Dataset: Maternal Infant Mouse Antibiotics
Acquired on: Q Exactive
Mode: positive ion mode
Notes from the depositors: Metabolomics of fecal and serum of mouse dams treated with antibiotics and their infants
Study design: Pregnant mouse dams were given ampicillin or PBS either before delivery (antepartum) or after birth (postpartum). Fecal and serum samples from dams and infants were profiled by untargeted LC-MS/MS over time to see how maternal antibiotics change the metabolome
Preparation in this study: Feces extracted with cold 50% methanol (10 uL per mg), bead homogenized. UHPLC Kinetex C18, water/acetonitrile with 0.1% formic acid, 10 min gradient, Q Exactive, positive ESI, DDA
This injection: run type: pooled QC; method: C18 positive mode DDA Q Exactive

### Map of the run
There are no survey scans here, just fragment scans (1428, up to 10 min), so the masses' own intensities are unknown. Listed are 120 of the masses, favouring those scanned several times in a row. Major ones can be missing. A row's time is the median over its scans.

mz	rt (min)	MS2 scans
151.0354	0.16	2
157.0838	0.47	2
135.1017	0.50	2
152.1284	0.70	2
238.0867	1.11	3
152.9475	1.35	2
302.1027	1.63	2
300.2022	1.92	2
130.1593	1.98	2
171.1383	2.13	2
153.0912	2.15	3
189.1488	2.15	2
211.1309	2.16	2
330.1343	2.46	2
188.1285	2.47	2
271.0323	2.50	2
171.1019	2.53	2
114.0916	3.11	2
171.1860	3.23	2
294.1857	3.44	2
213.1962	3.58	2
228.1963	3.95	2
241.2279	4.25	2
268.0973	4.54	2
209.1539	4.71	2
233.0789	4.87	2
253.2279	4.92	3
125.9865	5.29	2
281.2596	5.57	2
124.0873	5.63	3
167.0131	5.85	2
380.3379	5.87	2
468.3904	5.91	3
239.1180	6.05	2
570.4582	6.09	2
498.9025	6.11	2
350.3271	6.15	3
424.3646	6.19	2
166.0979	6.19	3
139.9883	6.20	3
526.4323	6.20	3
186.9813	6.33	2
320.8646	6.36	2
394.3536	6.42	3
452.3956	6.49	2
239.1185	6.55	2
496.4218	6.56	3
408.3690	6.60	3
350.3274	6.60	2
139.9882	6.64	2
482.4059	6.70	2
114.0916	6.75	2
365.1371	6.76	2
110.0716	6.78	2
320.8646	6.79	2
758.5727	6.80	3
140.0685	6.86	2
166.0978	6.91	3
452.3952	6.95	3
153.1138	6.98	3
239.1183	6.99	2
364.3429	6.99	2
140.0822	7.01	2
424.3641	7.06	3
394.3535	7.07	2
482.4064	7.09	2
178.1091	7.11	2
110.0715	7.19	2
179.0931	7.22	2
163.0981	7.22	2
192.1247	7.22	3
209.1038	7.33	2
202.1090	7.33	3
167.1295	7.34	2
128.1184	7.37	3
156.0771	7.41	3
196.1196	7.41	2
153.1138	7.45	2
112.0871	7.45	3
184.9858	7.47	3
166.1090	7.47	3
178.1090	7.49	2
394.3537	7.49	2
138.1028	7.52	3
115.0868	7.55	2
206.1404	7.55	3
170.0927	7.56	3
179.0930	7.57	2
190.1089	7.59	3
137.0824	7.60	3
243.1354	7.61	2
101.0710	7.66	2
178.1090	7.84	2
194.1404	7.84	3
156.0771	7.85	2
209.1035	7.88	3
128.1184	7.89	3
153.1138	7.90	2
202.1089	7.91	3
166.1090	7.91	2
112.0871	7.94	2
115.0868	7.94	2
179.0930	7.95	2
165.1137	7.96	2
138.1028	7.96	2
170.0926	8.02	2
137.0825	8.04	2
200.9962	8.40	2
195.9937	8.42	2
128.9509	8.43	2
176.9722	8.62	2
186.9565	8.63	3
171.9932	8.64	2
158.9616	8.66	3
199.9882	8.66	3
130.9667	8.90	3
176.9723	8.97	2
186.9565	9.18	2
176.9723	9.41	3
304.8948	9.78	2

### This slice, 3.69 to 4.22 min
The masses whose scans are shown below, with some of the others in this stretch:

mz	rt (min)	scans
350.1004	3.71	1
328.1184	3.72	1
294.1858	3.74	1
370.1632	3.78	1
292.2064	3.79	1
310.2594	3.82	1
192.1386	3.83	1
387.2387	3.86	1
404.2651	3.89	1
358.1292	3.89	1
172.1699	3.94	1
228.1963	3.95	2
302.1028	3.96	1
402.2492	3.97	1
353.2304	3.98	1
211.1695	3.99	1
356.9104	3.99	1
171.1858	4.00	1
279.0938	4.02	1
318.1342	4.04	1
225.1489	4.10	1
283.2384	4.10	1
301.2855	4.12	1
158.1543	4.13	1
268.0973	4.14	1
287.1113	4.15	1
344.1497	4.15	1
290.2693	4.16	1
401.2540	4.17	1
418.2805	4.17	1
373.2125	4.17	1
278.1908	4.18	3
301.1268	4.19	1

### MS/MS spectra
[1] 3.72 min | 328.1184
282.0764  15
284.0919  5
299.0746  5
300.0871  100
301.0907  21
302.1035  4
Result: C18H18NO5+; most likely C18H17NO5 as [M+H]+. No structure assigned. (p = 0.93).
Annotated peaks: 302.1035 = C16H16NO5+ loss of C2H2; 300.0871 = C16H14NO5+ loss of C2H4; 284.0919 = C16H14NO4+ loss of C2H4O; 282.0764 = C16H12NO4+ loss of C2H6O

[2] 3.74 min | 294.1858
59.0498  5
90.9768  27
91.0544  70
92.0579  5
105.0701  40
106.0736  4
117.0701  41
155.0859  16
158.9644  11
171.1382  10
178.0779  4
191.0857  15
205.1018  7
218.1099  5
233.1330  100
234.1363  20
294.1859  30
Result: Composition C20H24NO+; not identified further. (p = 1.00). Likely class: Dibenzocycloheptenes.
Annotated peaks: 294.1859 = precursor; 233.1330 = C18H17+ loss of C2H7NO; 205.1018 = C16H13+ loss of C4H11NO; 191.0857 = C15H11+; 155.0859 = C12H11+; 117.0701 = C9H9+; 105.0701 = C8H9+; 91.0544 = C7H7+; 59.0498 = C3H7O+

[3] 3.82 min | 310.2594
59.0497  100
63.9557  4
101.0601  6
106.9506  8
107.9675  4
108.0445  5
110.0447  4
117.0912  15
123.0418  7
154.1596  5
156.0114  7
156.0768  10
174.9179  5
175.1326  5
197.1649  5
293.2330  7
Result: C15H36NO5+; most likely C15H32O5 as [M+NH4]+. No structure assigned. (p = 0.96). Likely class: Organooxygen compounds.
Ranked candidates for C15H32O5 [M+NH4]+: CC(O)COC(C)COC(C)COC(C)COC(C)C (26%); 2-[2-[2-(2-propoxypropoxy)propoxy]propoxy]propan-1-ol, CCCOC(C)COC(C)COC(C)COC(C)CO (in silico) (8%); CCCOCC(C)OCC(C)OCC(C)OCC(C)O (7%); CC(C)OC(C)COC(C)COC(C)COC(C)CO (5%); other (54%)
Annotated peaks: 293.2330 = C15H33O5+ loss of NH3; 154.1596 = C10H20N+; 117.0912 = C6H13O2+; 101.0601 = C5H9O2+; 59.0497 = C3H7O+

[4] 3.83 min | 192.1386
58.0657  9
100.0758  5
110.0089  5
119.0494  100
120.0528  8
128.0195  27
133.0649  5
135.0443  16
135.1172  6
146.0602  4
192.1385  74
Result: Composition C12H18NO+; not identified further. (p = 1.00). Likely class: Benzene and substituted derivatives.
Annotated peaks: 192.1385 = precursor; 135.1172 = C10H15+ loss of C2H3NO; 133.0649 = C9H9O+ loss of C3H9N; 119.0494 = C8H7O+ loss of C4H11N; 100.0758 = C5H10NO+ loss of C7H8; 58.0657 = C3H8N+

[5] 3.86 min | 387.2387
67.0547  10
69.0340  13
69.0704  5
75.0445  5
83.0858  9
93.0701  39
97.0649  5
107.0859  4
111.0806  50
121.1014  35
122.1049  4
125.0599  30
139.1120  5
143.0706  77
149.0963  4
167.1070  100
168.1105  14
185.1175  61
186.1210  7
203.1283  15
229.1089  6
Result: Level 2: 2-[5-[2-[2-[5-(2-hydroxypropyl)oxolan-2-yl]propanoyloxy]propyl]oxolan-2-yl]propanoic acid | C20H34O7 | [M+H]+ | CC(O)CC1CCC(C(C)C(=O)OC(C)CC2CCC(C(C)C(=O)O)O2)O1. (Carboxylic acids and derivatives).
Annotated peaks: 203.1283 = C10H19O4+; 185.1175 = C10H17O3+; 167.1070 = C10H15O2+; 149.0963 = C10H13O+; 143.0706 = C7H11O3+ (piece *C1CCC(C(C)C(=O)O)O1); 139.1120 = C9H15O+; 125.0599 = C7H9O2+; 121.1014 = C9H13+; 111.0806 = C7H11O+; 107.0859 = C8H11+; 97.0649 = C6H9O+; 93.0701 = C7H9+; 83.0858 = C6H11+; 75.0445 = C3H7O2+; 69.0704 = C5H9+; 69.0340 = C4H5O+; 67.0547 = C5H7+

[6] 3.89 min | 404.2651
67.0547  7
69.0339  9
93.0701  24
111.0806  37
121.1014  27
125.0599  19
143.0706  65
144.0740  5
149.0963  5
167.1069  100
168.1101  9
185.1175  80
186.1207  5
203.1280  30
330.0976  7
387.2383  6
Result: Comes out with scan 5, and together they fit one molecule, C20H34O7, as [M+H]+ there and [M+NH4]+ here. Level 2: 2-[5-[2-[2-[5-(2-hydroxypropyl)oxolan-2-yl]propanoyloxy]propyl]oxolan-2-yl]propanoic acid | C20H34O7 | [M+NH4]+ | C(C)(C(=O)OC(C)CC1CCC(C(C)C(=O)O)O1)C1CCC(CC(C)O)O1. Compound class: Organic acids and derivatives / Carboxylic acids and derivatives.
Annotated peaks: 387.2383 = C20H35O7+ loss of NH3; 203.1280 = C10H19O4+; 185.1175 = C10H17O3+; 167.1069 = C10H15O2+; 149.0963 = C10H13O+; 143.0706 = C7H11O3+ (piece *C1CCC(C(C)C(=O)O)O1); 125.0599 = C7H9O2+; 121.1014 = C9H13+; 111.0806 = C7H11O+; 93.0701 = C7H9+

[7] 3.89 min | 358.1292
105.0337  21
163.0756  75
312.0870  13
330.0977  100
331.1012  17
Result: Ion formula probably C19H20NO6+. (p = 0.74).
Annotated peaks: 330.0977 = C17H16NO6+ loss of C2H4; 312.0870 = C17H14NO5+ loss of C2H6O; 163.0756 = C10H11O2+; 105.0337 = C7H5O+

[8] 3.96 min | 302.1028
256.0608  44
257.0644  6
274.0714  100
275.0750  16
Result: Ion formula probably C16H16NO5+. (p = 0.82).
Ranked candidates for C16H15NO5 [M+H]+: CCOC(=O)c1cn2c(cc1=O)-c1cc(O)c(O)cc1CC2 (7%); CCOC(=O)c1cn2c3c(cc(OC)cc3c1=O)C(=O)CC2 (7%); other (86%)
Annotated peaks: 274.0714 = C14H12NO5+ loss of C2H4; 256.0608 = C14H10NO4+ loss of C2H6O

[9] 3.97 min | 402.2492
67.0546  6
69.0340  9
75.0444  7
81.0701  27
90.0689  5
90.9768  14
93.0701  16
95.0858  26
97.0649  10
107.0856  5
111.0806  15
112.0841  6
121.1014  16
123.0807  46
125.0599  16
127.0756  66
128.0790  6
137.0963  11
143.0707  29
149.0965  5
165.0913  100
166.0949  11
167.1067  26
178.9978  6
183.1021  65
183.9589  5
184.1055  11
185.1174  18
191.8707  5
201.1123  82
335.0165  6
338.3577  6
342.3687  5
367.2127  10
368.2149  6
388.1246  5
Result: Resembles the [M+NH4]+ spectrum of 2-[5-[2-[2-[5-(2-oxopropyl)oxolan-2-yl]propanoyloxy]butyl]oxolan-2-yl]propanoic acid (CCC(CC1CCC(C(C)C(=O)O)O1)OC(=O)C(C)C1CCC(CC(C)=O)O1, m/z 416.2643); the precursor differs by -CH2. 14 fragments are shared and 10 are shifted. So [M+NH4]+ of C20H32O7. Likely change: one CH2 fewer (demethylated form or lower homolog). The link is tentative.
Annotated peaks: 367.2127 = C20H31O6+ loss of H2O + NH3; 201.1123 = C10H17O4+; 185.1174 = C10H17O3+; 183.1021 = C10H15O3+; 167.1067 = C10H15O2+; 165.0913 = C10H13O2+; 149.0965 = C10H13O+; 143.0707 = C7H11O3+; 137.0963 = C9H13O+; 127.0756 = C7H11O2+; 125.0599 = C7H9O2+; 123.0807 = C8H11O+; 121.1014 = C9H13+; 111.0806 = C7H11O+; 107.0856 = C8H11+; 97.0649 = C6H9O+; 95.0858 = C7H11+; 93.0701 = C7H9+; 81.0701 = C6H9+; 69.0340 = C4H5O+; 67.0546 = C5H7+

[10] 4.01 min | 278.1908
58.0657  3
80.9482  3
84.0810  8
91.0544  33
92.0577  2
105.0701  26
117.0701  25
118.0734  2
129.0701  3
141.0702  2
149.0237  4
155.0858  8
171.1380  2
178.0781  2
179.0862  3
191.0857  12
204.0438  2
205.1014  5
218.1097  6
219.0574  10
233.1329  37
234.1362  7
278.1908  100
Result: Composition C20H24N+; not identified further. (p = 1.00). Likely class: Dibenzocycloheptenes.
Annotated peaks: 278.1908 = precursor; 233.1329 = C18H17+ loss of C2H7N; 218.1097 = C17H14+•; 205.1014 = C16H13+ loss of C4H11N; 191.0857 = C15H11+ loss of C5H13N; 179.0862 = C14H11+ loss of C6H13N; 155.0858 = C12H11+; 141.0702 = C11H9+; 129.0701 = C10H9+; 117.0701 = C9H9+; 105.0701 = C8H9+; 91.0544 = C7H7+; 84.0810 = C5H10N+; 58.0657 = C3H8N+

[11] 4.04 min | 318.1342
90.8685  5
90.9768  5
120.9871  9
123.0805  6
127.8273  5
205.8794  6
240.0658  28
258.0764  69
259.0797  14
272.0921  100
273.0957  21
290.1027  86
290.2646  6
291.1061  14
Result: C17H20NO5+; most likely C17H19NO5 as [M+H]+. No structure assigned. (p = 0.96).
Annotated peaks: 290.1027 = C15H16NO5+ loss of C2H4; 272.0921 = C15H14NO4+ loss of C2H6O; 258.0764 = C14H12NO4+ loss of C3H8O; 240.0658 = C14H10NO3+; 123.0805 = C8H11O+

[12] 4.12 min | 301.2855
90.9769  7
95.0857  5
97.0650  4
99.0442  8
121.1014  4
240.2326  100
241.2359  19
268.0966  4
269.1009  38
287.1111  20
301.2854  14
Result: C17H37N2O2+; most likely C17H36N2O2 as [M+H]+. No structure assigned. (p = 0.91).
Ranked candidates: lauramidopropyl dimethylamine oxide, CCCCCCCCCCCC(=O)NCCC[N+](C)(C)[O-] as [M+H]+ (29%); 3-(dodecanoylamino)propyl-hydroxy-dimethylazanium, CCCCCCCCCCCC(=O)NCCC[N+](C)(C)O as [M]+ (5%); N-[3-(2-hydroxyethylamino)propyl]dodecanamide, CCCCCCCCCCCC(=O)NCCCNCCO as [M+H]+ (4%); N-[2-(2-hydroxyethylamino)ethyl]tridecanamide, CCCCCCCCCCCCC(=O)NCCNCCO as [M+H]+ (4%); N-[3-(2-aminoethoxy)propyl]dodecanamide, CCCCCCCCCCCC(=O)NCCCOCCN as [M+H]+ (3%); other (55%)
Annotated peaks: 301.2854 = precursor; 240.2326 = C15H30NO+ loss of C2H7NO; 121.1014 = C9H13+; 99.0442 = C5H7O2+; 97.0650 = C6H9O+; 95.0857 = C7H11+

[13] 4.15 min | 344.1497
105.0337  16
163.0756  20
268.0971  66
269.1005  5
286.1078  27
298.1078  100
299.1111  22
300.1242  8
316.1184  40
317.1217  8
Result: C19H22NO5+; most likely C19H21NO5 as [M+H]+. No structure assigned. (p = 0.83).
Annotated peaks: 316.1184 = C17H18NO5+ loss of C2H4; 300.1242 = C17H18NO4+ loss of C2H4O; 298.1078 = C17H16NO4+ loss of C2H6O; 286.1078 = C16H16NO4+ loss of C3H6O; 268.0971 = C16H14NO3+ loss of C3H8O2; 163.0756 = C10H11O2+; 105.0337 = C7H5O+

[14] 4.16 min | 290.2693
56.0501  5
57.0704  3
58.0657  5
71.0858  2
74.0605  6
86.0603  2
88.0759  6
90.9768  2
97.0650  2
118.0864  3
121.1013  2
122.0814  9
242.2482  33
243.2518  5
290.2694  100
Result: Composition C16H36NO3+; not identified further. (p = 0.99). Likely class: Organonitrogen compounds.
Annotated peaks: 290.2694 = precursor; 242.2482 = C15H32NO+ loss of CH4O2; 122.0814 = C4H12NO3+; 121.1013 = C9H13+; 118.0864 = C5H12NO2+; 97.0650 = C6H9O+; 88.0759 = C4H10NO+; 86.0603 = C4H8NO+; 74.0605 = C3H8NO+; 71.0858 = C5H11+; 58.0657 = C3H8N+; 57.0704 = C4H9+; 56.0501 = C3H6N+

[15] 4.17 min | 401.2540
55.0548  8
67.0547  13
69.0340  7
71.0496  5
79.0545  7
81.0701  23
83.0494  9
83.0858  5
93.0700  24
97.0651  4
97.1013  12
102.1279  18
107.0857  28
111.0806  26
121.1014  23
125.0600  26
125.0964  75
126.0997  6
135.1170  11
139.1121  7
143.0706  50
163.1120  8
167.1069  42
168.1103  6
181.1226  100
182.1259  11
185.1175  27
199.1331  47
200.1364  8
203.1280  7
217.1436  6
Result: C21H37O7+; most likely C21H36O7 as [M+H]+. No structure assigned. (p = 0.99). Likely class: Carboxylic acids and derivatives.
Ranked candidates for C21H36O7 [M+H]+: Bonactin, CCC(O)CC1CCC(C(C)C(=O)OC(C)CC2CCC(C(C)C(=O)O)O2)O1 (47%); Feigrisolide C, CCC(O)CC1CCC(O)C(C)C(=O)OC(C)CC2CCC(O2)C(C)C(=O)O1 (16%); homononactyl nonactate, CCC(CC1CCC(C(C)C(=O)O)O1)OC(=O)C(C)C1CCC(CC(C)O)O1 (11%); other (26%)
Annotated peaks: 217.1436 = C11H21O4+; 203.1280 = C10H19O4+; 199.1331 = C11H19O3+; 185.1175 = C10H17O3+; 181.1226 = C11H17O2+; 167.1069 = C10H15O2+; 163.1120 = C11H15O+; 143.0706 = C7H11O3+; 139.1121 = C9H15O+; 135.1170 = C10H15+; 125.0964 = C8H13O+; 125.0600 = C7H9O2+; 121.1014 = C9H13+; 111.0806 = C7H11O+; 107.0857 = C8H11+; 97.1013 = C7H13+; 97.0651 = C6H9O+; 93.0700 = C7H9+; 83.0858 = C6H11+; 83.0494 = C5H7O+; 81.0701 = C6H9+; 79.0545 = C6H7+; 71.0496 = C4H7O+; 69.0340 = C4H5O+; 67.0547 = C5H7+; 55.0548 = C4H7+

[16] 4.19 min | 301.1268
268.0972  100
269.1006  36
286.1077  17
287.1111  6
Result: C17H18NO4+; most likely C17H17NO4 as [M+H]+. No structure assigned. What was isolated is the M+1 isotope of that ion. (p = 0.86)

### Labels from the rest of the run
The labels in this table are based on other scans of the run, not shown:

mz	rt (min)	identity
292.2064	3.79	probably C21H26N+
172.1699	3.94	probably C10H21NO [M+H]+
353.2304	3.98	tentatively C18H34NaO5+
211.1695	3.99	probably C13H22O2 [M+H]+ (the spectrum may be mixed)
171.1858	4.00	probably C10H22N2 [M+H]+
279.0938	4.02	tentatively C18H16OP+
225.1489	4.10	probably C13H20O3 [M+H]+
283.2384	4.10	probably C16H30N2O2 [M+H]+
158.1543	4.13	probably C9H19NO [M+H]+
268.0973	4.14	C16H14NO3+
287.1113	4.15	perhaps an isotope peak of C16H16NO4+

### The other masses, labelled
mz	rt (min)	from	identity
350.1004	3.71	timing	probably [M+Na]+ of the molecule that gives 328.1184 (C18H17NO5)
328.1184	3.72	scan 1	probably C18H17NO5 [M+H]+
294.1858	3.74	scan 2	C20H24NO+
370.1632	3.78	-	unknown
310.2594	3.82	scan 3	probably C15H32O5 [M+NH4]+
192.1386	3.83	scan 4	C12H18NO+
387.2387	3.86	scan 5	putatively 2-[5-[2-[2-[5-(2-hydroxypropyl)oxolan-2-yl]propanoyloxy]propyl]oxolan-2-yl]propanoic acid, C20H34O7 [M+H]+
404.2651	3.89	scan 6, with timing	probably [M+NH4]+ of the molecule that gives 387.2387 (C20H34O7)
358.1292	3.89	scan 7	tentatively C19H20NO6+
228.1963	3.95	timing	probably [M+NH4]+ of the molecule that gives 211.1695 (C13H22O2)
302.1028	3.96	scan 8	tentatively C16H16NO5+
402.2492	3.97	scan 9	probably C20H32O7 [M+NH4]+
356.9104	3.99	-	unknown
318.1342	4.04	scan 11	probably C17H19NO5 [M+H]+
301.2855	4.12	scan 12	probably C17H36N2O2 [M+H]+
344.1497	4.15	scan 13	probably C19H21NO5 [M+H]+
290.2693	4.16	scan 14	C16H36NO3+
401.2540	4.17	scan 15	probably C21H36O7 [M+H]+
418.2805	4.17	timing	probably [M+NH4]+ of the molecule that gives 401.2540 (C21H36O7)
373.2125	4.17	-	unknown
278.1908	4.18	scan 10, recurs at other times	C20H24N+ (perhaps background, or a peak's tail)
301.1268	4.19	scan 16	perhaps an isotope peak of C17H18NO4+

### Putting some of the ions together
- At 3.72 min, 2 masses probably come from one molecule, C18H17NO5: 328.1184 [M+H]+ and 350.1004 [M+Na]+.
- At 3.86 min, 2 masses probably come from one molecule, putatively 2-[5-[2-[2-[5-(2-hydroxypropyl)oxolan-2-yl]propanoyloxy]propyl]oxolan-2-yl]propanoic acid (C20H34O7): 387.2387 [M+H]+ and 404.2651 [M+NH4]+.
- At 3.99 min, 2 masses probably come from one molecule, C13H22O2: 211.1695 [M+H]+ and 228.1963 [M+NH4]+.
- At 4.17 min, 2 masses probably come from one molecule, C21H36O7: 401.2540 [M+H]+ and 418.2805 [M+NH4]+.